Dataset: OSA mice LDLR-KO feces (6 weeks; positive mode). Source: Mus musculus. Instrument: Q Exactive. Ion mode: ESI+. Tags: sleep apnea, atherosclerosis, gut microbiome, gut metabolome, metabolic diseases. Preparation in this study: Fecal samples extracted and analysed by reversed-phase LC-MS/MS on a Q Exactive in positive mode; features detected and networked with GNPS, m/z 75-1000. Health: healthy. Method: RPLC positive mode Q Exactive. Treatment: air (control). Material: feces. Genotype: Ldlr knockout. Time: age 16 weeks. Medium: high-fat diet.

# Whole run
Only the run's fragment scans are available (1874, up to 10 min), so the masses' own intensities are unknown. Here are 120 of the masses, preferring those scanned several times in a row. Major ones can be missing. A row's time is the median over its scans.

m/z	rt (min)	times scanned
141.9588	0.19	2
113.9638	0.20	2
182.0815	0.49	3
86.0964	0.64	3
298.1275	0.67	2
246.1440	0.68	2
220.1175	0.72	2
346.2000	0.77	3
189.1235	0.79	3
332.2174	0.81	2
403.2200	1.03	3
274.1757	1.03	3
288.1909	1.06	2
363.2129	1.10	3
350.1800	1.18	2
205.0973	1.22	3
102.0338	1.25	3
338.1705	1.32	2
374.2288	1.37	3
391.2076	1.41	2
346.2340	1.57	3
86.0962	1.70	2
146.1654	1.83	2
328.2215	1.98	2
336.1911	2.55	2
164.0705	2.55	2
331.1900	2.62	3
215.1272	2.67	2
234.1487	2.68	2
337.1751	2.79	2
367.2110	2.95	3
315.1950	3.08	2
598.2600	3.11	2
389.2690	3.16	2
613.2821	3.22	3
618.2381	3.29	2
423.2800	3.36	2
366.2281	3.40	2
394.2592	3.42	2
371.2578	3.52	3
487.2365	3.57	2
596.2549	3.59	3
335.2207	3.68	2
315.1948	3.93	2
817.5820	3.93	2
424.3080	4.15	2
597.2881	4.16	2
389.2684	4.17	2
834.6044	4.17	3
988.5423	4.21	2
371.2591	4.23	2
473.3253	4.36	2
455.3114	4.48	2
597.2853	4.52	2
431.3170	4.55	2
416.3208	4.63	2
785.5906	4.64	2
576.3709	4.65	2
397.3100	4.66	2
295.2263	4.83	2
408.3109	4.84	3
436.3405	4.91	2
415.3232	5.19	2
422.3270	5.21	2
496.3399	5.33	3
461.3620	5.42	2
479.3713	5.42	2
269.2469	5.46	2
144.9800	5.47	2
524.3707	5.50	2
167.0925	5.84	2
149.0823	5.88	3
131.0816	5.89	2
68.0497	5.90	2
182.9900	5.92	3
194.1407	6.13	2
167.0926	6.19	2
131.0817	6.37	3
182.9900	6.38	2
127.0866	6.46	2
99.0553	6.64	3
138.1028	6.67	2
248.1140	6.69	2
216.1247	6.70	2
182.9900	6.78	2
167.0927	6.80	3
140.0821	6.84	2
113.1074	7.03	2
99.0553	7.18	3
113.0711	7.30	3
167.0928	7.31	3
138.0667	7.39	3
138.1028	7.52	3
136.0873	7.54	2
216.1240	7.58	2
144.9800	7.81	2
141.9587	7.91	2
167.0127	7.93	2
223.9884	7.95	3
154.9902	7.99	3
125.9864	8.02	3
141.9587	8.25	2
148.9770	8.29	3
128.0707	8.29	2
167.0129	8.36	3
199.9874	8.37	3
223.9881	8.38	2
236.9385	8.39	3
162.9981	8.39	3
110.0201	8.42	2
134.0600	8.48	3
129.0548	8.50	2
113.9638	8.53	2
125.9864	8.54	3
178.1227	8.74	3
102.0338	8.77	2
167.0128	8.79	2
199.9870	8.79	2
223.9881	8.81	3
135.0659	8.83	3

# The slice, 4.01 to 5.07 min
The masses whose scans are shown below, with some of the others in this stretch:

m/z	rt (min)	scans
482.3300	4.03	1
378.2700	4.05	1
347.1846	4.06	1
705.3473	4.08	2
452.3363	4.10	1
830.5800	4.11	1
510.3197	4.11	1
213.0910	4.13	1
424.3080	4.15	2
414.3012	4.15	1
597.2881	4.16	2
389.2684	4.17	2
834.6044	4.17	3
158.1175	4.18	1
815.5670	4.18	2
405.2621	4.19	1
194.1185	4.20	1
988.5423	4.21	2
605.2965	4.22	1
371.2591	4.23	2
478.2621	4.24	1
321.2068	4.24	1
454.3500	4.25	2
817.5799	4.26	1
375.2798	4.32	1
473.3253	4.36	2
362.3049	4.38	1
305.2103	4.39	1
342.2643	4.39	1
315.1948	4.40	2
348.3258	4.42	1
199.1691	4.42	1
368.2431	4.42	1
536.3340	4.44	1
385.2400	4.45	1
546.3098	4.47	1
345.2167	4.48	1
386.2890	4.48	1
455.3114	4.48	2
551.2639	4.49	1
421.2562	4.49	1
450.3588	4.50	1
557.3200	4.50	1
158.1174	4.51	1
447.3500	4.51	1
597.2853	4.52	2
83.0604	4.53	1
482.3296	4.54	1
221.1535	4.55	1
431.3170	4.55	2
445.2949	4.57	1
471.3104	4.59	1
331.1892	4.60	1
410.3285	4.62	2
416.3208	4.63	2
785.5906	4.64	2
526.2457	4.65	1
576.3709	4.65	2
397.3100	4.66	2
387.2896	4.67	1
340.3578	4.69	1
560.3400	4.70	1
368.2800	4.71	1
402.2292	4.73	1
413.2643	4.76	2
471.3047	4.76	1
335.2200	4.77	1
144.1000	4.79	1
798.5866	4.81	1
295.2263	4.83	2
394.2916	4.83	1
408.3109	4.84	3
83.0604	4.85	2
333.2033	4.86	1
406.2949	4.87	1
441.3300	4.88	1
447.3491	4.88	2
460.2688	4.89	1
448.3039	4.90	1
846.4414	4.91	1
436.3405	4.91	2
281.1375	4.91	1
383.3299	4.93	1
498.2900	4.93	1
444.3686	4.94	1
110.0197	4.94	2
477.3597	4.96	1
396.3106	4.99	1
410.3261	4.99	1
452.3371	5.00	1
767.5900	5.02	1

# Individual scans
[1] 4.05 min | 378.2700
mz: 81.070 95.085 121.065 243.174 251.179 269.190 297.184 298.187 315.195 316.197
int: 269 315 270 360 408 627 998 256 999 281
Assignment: Small ions: 95.085 C7H11+, 81.070 C6H9+.

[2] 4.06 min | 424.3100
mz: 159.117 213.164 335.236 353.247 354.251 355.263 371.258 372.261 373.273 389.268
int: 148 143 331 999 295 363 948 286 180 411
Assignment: Small ions: 159.117 C12H15+.

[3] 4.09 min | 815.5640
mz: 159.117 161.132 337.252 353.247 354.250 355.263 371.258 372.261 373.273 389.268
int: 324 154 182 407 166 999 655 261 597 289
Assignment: Small ions: 161.132 C12H17+, 159.117 C12H15+.

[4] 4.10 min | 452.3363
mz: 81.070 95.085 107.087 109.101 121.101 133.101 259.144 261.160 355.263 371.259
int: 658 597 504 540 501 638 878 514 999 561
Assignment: Best ion formula, uncertain: C26H46NO5+. (p = 0.70).
Peak assignments:
- 81.070 C6H9+
- 95.085 C7H11+
- 107.087 C8H11+
- 109.101 C8H13+
- 121.101 C9H13+
- 133.101 C10H13+
- 355.263 C24H35O2+
- 371.259 C24H35O3+

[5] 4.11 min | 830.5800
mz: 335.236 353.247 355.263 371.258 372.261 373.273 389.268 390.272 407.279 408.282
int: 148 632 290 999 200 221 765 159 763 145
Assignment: Tentatively 3-alpha-7-beta-12-keto, CC(CCC(=O)O)C1CCC2C3C(O)CC4CC(O)CCC4(C)C3CC(=O)C12C (C24H38O5, [2M+NH4]+). Another ion of the same compound would help confirm this. (p = 0.51).
Peak assignments:
- 335.236 C24H31O+
- 353.247 C24H33O2+
- 355.263 C24H35O2+
- 371.258 C24H35O3+
- 373.273 C24H37O3+
- 389.268 C24H37O4+
- 407.279 C24H39O5+

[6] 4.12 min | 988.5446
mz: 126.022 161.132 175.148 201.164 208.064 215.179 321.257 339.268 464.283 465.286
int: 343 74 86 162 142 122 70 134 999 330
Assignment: Small ions: 161.132 C12H17+.

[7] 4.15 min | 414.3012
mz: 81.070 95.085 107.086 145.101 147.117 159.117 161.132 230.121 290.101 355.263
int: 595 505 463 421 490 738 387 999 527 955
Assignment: Ion formula C26H40NO3+; adduct and structure open. (p = 1.00).
Peak assignments:
- 81.070 C6H9+
- 95.085 C7H11+
- 107.086 C8H11+
- 145.101 C11H13+
- 147.117 C11H15+
- 159.117 C12H15+
- 161.132 C12H17+
- 355.263 C24H35O2+ loss of C2H5NO

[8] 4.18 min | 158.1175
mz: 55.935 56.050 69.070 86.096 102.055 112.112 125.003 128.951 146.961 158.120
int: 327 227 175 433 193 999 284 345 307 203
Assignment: C8H16NO2+; most likely C8H15NO2 as [M+H]+. No structure assigned. (p = 0.86).
Peak assignments:
- 56.050 C3H6N+ loss of C5H10O2
- 69.070 C5H9+ loss of C3H7NO2
- 86.096 C5H12N+ loss of C3H4O2
- 102.055 C4H8NO2+ loss of C4H8
- 112.112 C7H14N+ loss of CH2O2

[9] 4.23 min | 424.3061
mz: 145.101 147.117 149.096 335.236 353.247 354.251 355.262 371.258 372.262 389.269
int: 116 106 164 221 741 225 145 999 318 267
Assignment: Elutes with scan 5, and the two masses fit one molecule, C24H38O5, as [2M+NH4]+ there and [M+NH4]+ here. [M+NH4]+ of C24H38O5; probably 3-alpha-7-beta-12-keto, CC(CCC(=O)O)C1CCC2C3C(O)CC4CC(O)CCC4(C)C3CC(=O)C12C or a near isomer. (p = 0.82). Class: Steroids and steroid derivatives.
Structure candidates for C24H38O5 [M+NH4]+, most likely first:
- 3-alpha-7-beta-12-keto, CC(CCC(=O)O)C1CCC2C3C(O)CC4CC(O)CCC4(C)C3CC(=O)C12C (45%)
- CC(CCC(=O)O)C1CCC2C3C(=O)C(O)C4CC(O)CCC4(C)C3CCC12C (5%)
- 3alpha,12beta-Dihydroxy-11-oxo-5beta-cholan-24-oic Acid, CC(CCC(=O)O)C1CCC2C3CCC4CC(O)CCC4(C)C3C(=O)C(O)C12C (4%)
- CC(CCC(=O)O)C1CCC2C3OC(=O)CC4CC(O)CCC4(C)C3CCC12C (3%)
- CC(CCC(=O)O)C1CC(=O)C2C3CCC4CC(O)CCC4(C)C3CC(O)C12C (3%)
- none of these (40%)
Peak assignments:
- 145.101 C11H13+
- 147.117 C11H15+
- 149.096 C10H13O+
- 335.236 C24H31O+
- 353.247 C24H33O2+
- 371.258 C24H35O3+ loss of 2 H2O + NH3
- 389.269 C24H37O4+ loss of H2O + NH3

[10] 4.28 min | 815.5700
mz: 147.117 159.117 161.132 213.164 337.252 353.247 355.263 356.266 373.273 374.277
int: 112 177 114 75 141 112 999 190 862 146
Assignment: Small ions: 161.132 C12H17+, 159.117 C12H15+, 147.117 C11H15+.

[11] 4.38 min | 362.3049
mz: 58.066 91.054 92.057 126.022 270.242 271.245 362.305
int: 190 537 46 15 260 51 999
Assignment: [M]+ of C23H40NO2; probably C[N+](C)(CCCCCCCCCCCCCC(=O)O)Cc1ccccc1 or a near isomer. (p = 0.77). Class: Benzene and substituted derivatives.
Peak assignments:
- 58.066 C3H8N+
- 91.054 C7H7+
- 270.242 C16H32NO2+ loss of C7H8
- 362.305 C23H40NO2+ (precursor)

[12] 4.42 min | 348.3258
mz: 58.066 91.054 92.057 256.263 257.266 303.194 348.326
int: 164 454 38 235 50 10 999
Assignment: C23H42NO+; most likely C23H42NO as [M]+. No structure assigned. (p = 0.87). Class: Benzene and substituted derivatives.
Structure candidates for C23H42NO [M]+, most likely first:
- CCCCCCCCCCCCC(O)C[N+](C)(C)Cc1ccccc1 (in silico) (16%)
- none of these (84%)
Peak assignments:
- 58.066 C3H8N+
- 91.054 C7H7+
- 256.263 C16H34NO+ loss of C7H8
- 348.326 C23H42NO+ (precursor)

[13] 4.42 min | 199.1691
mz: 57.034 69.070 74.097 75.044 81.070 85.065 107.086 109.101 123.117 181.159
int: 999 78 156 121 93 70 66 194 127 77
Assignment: C12H23O2+; most likely C12H22O2 as [M+H]+. No structure assigned. (p = 0.81).
Peak assignments:
- 57.034 C3H5O+ loss of C9H18O
- 69.070 C5H9+ loss of C7H14O2
- 75.044 C3H7O2+ loss of C9H16
- 81.070 C6H9+ loss of C6H14O2
- 85.065 C5H9O+ loss of C7H14O
- 107.086 C8H11+
- 109.101 C8H13+ loss of C4H10O2
- 123.117 C9H15+ loss of C3H8O2
- 181.159 C12H21O+ loss of H2O

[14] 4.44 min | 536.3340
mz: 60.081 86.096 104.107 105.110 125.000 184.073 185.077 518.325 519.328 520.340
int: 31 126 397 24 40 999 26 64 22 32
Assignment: Tentatively the lipid LPC 18:2;O (C26H50NO8P, [M+H]+). (p = 0.95).
Peak assignments:
- 86.096 C5H12N+
- 104.107 C5H14NO+
- 125.000 C2H6O4P+
- 184.073 C5H15NO4P+
- 518.325 C26H49NO7P+ loss of H2O

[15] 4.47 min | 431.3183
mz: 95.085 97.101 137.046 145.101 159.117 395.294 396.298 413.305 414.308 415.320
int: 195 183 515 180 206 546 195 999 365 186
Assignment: Best ion formula, uncertain: C27H43O4+. This scan alone may not settle the call. (p = 0.85).
Peak assignments:
- 95.085 C7H11+
- 97.101 C7H13+
- 145.101 C11H13+
- 159.117 C12H15+
- 395.294 C27H39O2+ loss of 2 H2O
- 413.305 C27H41O3+ loss of H2O

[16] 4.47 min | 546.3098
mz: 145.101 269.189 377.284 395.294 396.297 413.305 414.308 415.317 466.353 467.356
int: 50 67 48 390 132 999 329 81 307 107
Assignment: Best ion formula, uncertain: C27H48NO8S+. This scan alone may not settle the call.

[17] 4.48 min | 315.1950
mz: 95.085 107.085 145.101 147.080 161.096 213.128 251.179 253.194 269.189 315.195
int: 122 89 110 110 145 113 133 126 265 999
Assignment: C20H27O3+; most likely C20H26O3 as [M+H]+. No structure assigned. (p = 0.71). Class: Prenol lipids.
Peak assignments:
- 95.085 C7H11+
- 107.085 C8H11+
- 145.101 C11H13+ loss of C9H14O3
- 147.080 C10H11O+ loss of C10H16O2
- 161.096 C11H13O+ loss of C9H14O2
- 213.128 C15H17O+ loss of C5H10O2
- 251.179 C19H23+ loss of CH2O2 + H2O
- 253.194 C19H25+ loss of CH2O3
- 269.189 C19H25O+ loss of CH2O2
- 315.195 C20H27O3+ (precursor)

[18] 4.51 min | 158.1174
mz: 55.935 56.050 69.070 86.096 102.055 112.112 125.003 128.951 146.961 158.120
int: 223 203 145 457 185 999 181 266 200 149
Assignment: C8H16NO2+; most likely C8H15NO2 as [M+H]+. No structure assigned. (p = 0.86).
Peak assignments:
- 56.050 C3H6N+ loss of C5H10O2
- 69.070 C5H9+ loss of C3H7NO2
- 86.096 C5H12N+ loss of C3H4O2
- 102.055 C4H8NO2+ loss of C4H8
- 112.112 C7H14N+ loss of CH2O2

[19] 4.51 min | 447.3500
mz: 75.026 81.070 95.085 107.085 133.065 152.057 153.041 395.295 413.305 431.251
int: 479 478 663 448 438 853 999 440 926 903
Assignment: Best ion formula, uncertain: C28H47O4+. This scan alone may not settle the call. (p = 0.58).
Peak assignments:
- 81.070 C6H9+
- 95.085 C7H11+
- 107.085 C8H11+
- 133.065 C9H9O+
- 395.295 C27H39O2+
- 413.305 C27H41O3+

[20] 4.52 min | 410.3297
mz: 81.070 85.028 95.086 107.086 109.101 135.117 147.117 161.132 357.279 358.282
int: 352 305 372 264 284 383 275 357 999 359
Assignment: [M+NH4]+ of C24H40O4; probably ChenoDeoxyCholic acid, CC(CCC(=O)O)C1CCC2C3C(O)CC4CC(O)CCC4(C)C3CCC12C or a near isomer. (p = 0.77).
Peak assignments:
- 81.070 C6H9+
- 85.028 C4H5O2+
- 95.086 C7H11+
- 107.086 C8H11+
- 109.101 C8H13+
- 135.117 C10H15+
- 147.117 C11H15+
- 161.132 C12H17+
- 357.279 C24H37O2+ loss of 2 H2O + NH3

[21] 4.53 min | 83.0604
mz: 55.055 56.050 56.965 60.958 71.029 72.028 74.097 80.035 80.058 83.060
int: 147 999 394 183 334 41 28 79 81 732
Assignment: Ion formula C4H7N2+; adduct and structure open. This scan alone may not settle the call.

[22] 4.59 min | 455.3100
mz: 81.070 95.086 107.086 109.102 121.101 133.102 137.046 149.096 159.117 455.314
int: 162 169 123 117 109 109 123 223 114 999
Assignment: Small ions: 159.117 C12H15+, 133.102 C10H13+, 121.101 C9H13+, 107.086 C8H11+, 95.086 C7H11+, 81.070 C6H9+.

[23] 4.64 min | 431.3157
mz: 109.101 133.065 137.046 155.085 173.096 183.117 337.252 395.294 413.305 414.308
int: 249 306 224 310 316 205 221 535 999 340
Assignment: Ion formula C27H43O4+; adduct and structure open. This scan alone may not settle the call. (p = 0.97).
Peak assignments:
- 109.101 C8H13+
- 133.065 C9H9O+
- 155.085 C12H11+
- 173.096 C12H13O+
- 183.117 C14H15+
- 337.252 C24H33O+
- 395.294 C27H39O2+ loss of 2 H2O
- 413.305 C27H41O3+ loss of H2O

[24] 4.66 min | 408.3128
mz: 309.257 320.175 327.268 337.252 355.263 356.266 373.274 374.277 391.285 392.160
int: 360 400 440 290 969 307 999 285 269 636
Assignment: C24H42NO4+; most likely C24H38O4 as [M+NH4]+. No structure assigned. This scan alone may not settle the call. (p = 0.72).
Structure candidates for C24H38O4 [M+NH4]+, most likely first:
- Apocholic acid, CC(CCC(=O)O)C1CCC2=C3CCC4CC(O)CCC4(C)C3CC(O)C21C (28%)
- 7alpha-hydroxy-3-oxo-5beta-cholan-24-oate, CC(CCC(=O)O)C1CCC2C3C(O)CC4CC(=O)CCC4(C)C3CCC12C (9%)
- none of these (63%)
Peak assignments:
- 309.257 C23H33+
- 327.268 C23H35O+
- 337.252 C24H33O+
- 355.263 C24H35O2+ loss of 2 H2O + NH3
- 373.274 C24H37O3+ loss of H2O + NH3
- 391.285 C24H39O4+ loss of NH3

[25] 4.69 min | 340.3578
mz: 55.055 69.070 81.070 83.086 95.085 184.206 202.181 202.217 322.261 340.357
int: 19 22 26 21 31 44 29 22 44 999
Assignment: C22H46NO+; most likely C22H45NO as [M+H]+. No structure assigned. (p = 0.71).
Peak assignments:
- 55.055 C4H7+
- 69.070 C5H9+
- 81.070 C6H9+
- 83.086 C6H11+
- 95.085 C7H11+
- 184.206 C12H26N+ loss of C10H20O
- 202.217 C12H28NO+ loss of C10H18
- 340.357 C22H46NO+ (precursor)

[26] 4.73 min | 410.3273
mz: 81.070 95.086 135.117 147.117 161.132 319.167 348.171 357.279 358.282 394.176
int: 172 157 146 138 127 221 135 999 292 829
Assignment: [M+NH4]+ of C24H40O4; probably Deoxycholic acid, CC(CCC(=O)O)C1CCC2C3CCC4CC(O)CCC4(C)C3CC(O)C12C or a near isomer. (p = 0.81).
Structure candidates for C24H40O4 [M+NH4]+, most likely first:
- Deoxycholic acid, CC(CCC(=O)O)C1CCC2C3CCC4CC(O)CCC4(C)C3CC(O)C12C (39%)
- Hyodeoxycholic acid, CC(CCC(=O)O)C1CCC2C3CC(O)C4CC(O)CCC4(C)C3CCC12C (8%)
- ChenoDeoxyCholic acid, CC(CCC(=O)O)C1CCC2C3C(O)CC4CC(O)CCC4(C)C3CCC12C (8%)
- CC(CCC(=O)O)C1CCC2C3CCC4CC(O)CCC4(C)C3C(O)CC12C (4%)
- 11beta,12beta-Dihydroxy-5beta-cholan-24-oic Acid, CC(CCC(=O)O)C1CCC2C3CCC4CCCCC4(C)C3C(O)C(O)C12C (4%)
- none of these (37%)
Peak assignments:
- 81.070 C6H9+
- 95.086 C7H11+
- 135.117 C10H15+
- 147.117 C11H15+
- 161.132 C12H17+
- 357.279 C24H37O2+ loss of 2 H2O + NH3

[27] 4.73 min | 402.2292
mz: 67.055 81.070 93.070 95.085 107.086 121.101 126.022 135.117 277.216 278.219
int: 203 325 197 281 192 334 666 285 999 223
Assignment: Tentatively the lipid FA 18:3;O amide of taurine (C20H35NO5S, [M+H]+). (p = 0.62).
Peak assignments:
- 67.055 C5H7+
- 81.070 C6H9+
- 93.070 C7H9+
- 95.085 C7H11+
- 107.086 C8H11+
- 121.101 C9H13+
- 126.022 C2H8NO3S+
- 135.117 C10H15+
- 277.216 C18H29O2+ loss of C2H7NO3S

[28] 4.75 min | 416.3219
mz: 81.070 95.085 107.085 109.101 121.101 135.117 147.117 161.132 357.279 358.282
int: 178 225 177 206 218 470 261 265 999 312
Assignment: Small ions: 161.132 C12H17+, 147.117 C11H15+, 135.117 C10H15+, 121.101 C9H13+, 109.101 C8H13+, 107.085 C8H11+, 95.085 C7H11+, 81.070 C6H9+.

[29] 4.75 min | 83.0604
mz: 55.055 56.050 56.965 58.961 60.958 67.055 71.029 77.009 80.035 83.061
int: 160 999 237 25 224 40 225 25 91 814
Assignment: Tentatively Fomepizole, Cc1cn[nH]c1 (C4H6N2, [M+H]+). (p = 0.67).
Structure candidates for C4H6N2 [M+H]+, most likely first:
- Fomepizole, Cc1cn[nH]c1 (67%)
- 4-methylimidazole, Cc1cnc[nH]1 (7%)
- none of these (26%)
Peak assignments:
- 56.050 C3H6N+ loss of HCN
- 83.061 C4H7N2+ (precursor)

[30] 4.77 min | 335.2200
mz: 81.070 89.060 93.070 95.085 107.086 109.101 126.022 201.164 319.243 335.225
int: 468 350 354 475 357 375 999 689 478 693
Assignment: Small ions: 109.101 C8H13+, 107.086 C8H11+, 95.085 C7H11+, 93.070 C7H9+, 89.060 C4H9O2+, 81.070 C6H9+. Commonly read as 89.060 (polyethylene glycol unit), though other structures fit.

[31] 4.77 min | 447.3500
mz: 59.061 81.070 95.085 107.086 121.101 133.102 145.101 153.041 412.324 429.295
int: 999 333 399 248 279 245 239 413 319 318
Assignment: Best ion formula, uncertain: C28H47O4+. This scan alone may not settle the call. Much of the strong signal is not assigned to this ion.

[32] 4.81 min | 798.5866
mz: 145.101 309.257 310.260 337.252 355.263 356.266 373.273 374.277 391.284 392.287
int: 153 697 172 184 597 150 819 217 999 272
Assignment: Elutes with scan 24, and the two masses fit one molecule, C24H38O4, as [M+NH4]+ there and [2M+NH4]+ here. [2M+NH4]+ of C24H38O4; probably 12-Ketolithocholic acid, CC(CCC(=O)O)C1CCC2C3CCC4CC(O)CCC4(C)C3CC(=O)C12C or a near isomer. Another ion of the same compound would help confirm this. (p = 0.74).
Peak assignments:
- 145.101 C11H13+
- 309.257 C23H33+
- 337.252 C24H33O+
- 355.263 C24H35O2+
- 373.273 C24H37O3+
- 391.284 C24H39O4+

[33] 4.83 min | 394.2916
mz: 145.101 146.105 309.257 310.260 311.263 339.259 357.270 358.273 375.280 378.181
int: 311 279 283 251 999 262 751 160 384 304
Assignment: Small ions: 145.101 C11H13+.

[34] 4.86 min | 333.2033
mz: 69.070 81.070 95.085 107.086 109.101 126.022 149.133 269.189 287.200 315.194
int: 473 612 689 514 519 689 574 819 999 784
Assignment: Precursor loses H2O to 315.194, CH2O2 to 287.200. Small ions: 149.133 C11H17+, 109.101 C8H13+, 107.086 C8H11+, 95.085 C7H11+, 81.070 C6H9+, 69.070 C5H9+. Ranked ion formulas (unconfirmed): C18H30NaO4+ 0.43.

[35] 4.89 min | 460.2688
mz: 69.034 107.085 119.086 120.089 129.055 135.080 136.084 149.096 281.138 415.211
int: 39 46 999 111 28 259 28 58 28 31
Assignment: Small ions: 119.086 C9H11+. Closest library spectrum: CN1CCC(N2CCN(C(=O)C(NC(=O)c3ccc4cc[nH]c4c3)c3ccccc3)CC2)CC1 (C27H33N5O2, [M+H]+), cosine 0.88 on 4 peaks; too weak to name it.

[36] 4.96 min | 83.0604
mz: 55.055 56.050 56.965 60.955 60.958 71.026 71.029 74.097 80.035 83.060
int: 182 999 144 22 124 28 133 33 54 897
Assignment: Tentatively Fomepizole, Cc1cn[nH]c1 (C4H6N2, [M+H]+). (p = 0.65).
Structure candidates for C4H6N2 [M+H]+, most likely first:
- Fomepizole, Cc1cn[nH]c1 (65%)
- 4-methylimidazole, Cc1cnc[nH]1 (7%)
- none of these (28%)
Peak assignments:
- 56.050 C3H6N+ loss of HCN
- 83.060 C4H7N2+ (precursor)

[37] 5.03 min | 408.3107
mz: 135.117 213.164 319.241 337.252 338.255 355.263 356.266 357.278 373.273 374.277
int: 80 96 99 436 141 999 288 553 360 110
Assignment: This mass peaks at the same time as that of scan 32, and the two masses fit one molecule, C24H38O4, as [2M+NH4]+ there and [M+NH4]+ here. The ion is then C24H42NO4+.
Peak assignments:
- 135.117 C10H15+
- 213.164 C16H21+
- 319.241 C24H31+
- 337.252 C24H33O+
- 355.263 C24H35O2+ loss of 2 H2O + NH3
- 373.273 C24H37O3+ loss of H2O + NH3

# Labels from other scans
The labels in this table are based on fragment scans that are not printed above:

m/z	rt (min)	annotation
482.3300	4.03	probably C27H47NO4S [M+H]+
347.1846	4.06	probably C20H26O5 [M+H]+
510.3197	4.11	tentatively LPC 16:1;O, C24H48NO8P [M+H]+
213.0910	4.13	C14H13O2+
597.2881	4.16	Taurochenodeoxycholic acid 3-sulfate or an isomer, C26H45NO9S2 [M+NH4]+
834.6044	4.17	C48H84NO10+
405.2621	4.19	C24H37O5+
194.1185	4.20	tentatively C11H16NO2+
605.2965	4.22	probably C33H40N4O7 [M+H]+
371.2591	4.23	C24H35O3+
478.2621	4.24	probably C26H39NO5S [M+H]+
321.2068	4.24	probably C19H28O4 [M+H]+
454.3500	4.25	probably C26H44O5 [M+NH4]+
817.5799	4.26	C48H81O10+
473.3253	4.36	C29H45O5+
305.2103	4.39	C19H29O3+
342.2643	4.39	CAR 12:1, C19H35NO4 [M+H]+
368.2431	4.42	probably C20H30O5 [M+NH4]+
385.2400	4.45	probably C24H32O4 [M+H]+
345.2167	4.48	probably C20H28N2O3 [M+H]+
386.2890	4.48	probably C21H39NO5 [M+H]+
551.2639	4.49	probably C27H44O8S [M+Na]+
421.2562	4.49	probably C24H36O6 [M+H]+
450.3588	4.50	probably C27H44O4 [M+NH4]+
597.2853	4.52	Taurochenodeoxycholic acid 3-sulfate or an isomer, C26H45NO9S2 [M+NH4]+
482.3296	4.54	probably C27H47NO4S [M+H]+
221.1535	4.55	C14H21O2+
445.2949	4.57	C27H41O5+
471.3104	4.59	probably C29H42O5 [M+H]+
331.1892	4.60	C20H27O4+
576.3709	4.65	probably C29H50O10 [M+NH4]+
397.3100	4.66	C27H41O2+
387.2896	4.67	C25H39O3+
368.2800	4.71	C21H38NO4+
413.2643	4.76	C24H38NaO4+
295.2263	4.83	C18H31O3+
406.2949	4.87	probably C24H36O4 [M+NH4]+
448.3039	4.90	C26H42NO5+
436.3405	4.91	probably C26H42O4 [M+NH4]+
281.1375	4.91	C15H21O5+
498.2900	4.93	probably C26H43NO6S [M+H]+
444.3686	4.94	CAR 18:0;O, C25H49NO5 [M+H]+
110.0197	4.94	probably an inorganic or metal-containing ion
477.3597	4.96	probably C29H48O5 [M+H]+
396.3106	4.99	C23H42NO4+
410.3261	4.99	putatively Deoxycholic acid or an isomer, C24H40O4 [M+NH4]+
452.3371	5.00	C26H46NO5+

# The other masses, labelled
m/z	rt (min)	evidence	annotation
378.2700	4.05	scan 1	unknown
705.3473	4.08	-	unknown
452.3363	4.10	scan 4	tentatively C26H46NO5+
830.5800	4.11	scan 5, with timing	probably [2M+NH4]+ of the molecule that gives 424.3080 (likely 3-alpha-7-beta-12-keto or an isomer)
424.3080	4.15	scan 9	likely 3-alpha-7-beta-12-keto or an isomer, C24H38O5 [M+NH4]+
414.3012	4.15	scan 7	C26H40NO3+
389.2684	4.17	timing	probably [M+H-H2O]+ of the molecule that gives 424.3080 (likely 3-alpha-7-beta-12-keto or an isomer)
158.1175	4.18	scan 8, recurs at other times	probably C8H15NO2 [M+H]+ (perhaps background, or a peak's tail)
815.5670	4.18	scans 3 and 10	unknown
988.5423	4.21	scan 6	unknown
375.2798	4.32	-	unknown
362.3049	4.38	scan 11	likely C[N+](C)(CCCCCCCCCCCCCC(=O)O)Cc1ccccc1 or an isomer, C23H40NO2 [M]+
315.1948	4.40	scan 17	probably C20H26O3 [M+H]+
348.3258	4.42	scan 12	probably C23H42NO [M]+
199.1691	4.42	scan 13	probably C12H22O2 [M+H]+
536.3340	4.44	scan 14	tentatively LPC 18:2;O, C26H50NO8P [M+H]+
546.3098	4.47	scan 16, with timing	probably [M+NH4]+ of the molecule that gives 551.2639 (C27H44O8S)
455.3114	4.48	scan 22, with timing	probably [M+Na]+ of the molecule that gives 450.3588 (C27H44O4)
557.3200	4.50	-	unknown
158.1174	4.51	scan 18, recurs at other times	probably C8H15NO2 [M+H]+ (perhaps background, or a peak's tail)
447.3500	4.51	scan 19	tentatively C28H47O4+
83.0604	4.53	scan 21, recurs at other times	probably C4H7N2+ (perhaps background, or a peak's tail)
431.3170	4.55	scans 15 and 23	tentatively C27H43O4+
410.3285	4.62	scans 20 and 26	likely ChenoDeoxyCholic acid or an isomer, C24H40O4 [M+NH4]+
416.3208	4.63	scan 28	unknown
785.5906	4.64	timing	probably [2M+H]+ of the molecule that gives 410.3285 (likely ChenoDeoxyCholic acid or an isomer)
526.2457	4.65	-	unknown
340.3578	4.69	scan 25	probably C22H45NO [M+H]+
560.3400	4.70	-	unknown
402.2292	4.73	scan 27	tentatively FA 18:3;O amide of taurine, C20H35NO5S [M+H]+
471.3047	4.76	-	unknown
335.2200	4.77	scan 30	unknown
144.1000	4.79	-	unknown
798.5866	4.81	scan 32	likely 12-Ketolithocholic acid or an isomer, C24H38O4 [2M+NH4]+
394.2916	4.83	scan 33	unknown
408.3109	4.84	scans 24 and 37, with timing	probably [M+NH4]+ of the molecule that gives 798.5866 (likely 12-Ketolithocholic acid or an isomer)
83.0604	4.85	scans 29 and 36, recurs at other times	tentatively Fomepizole, C4H6N2 [M+H]+ (perhaps background, or a peak's tail)
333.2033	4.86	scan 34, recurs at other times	unknown (perhaps background, or a peak's tail)
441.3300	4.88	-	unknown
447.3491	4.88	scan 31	tentatively C28H47O4+ (the spectrum may be mixed)
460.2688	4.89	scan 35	unknown
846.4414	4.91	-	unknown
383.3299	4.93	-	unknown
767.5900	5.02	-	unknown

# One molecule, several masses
- At 4.15 min, 3 masses probably come from one molecule, likely 3-alpha-7-beta-12-keto or an isomer (C24H38O5): 424.3080 [M+NH4]+, 389.2684 [M+H-H2O]+ and 830.5800 [2M+NH4]+.
- At 4.49 min, 2 masses probably come from one molecule, C27H44O8S: 551.2639 [M+Na]+ and 546.3098 [M+NH4]+.
- At 4.50 min, 2 masses probably come from one molecule, C27H44O4: 450.3588 [M+NH4]+ and 455.3114 [M+Na]+.
- At 4.62 min, 2 masses probably come from one molecule, likely ChenoDeoxyCholic acid or an isomer (C24H40O4): 410.3285 [M+NH4]+ and 785.5906 [2M+H]+.
- At 4.81 min, 2 masses probably come from one molecule, likely 12-Ketolithocholic acid or an isomer (C24H38O4): 798.5866 [2M+NH4]+ and 408.3109 [M+NH4]+.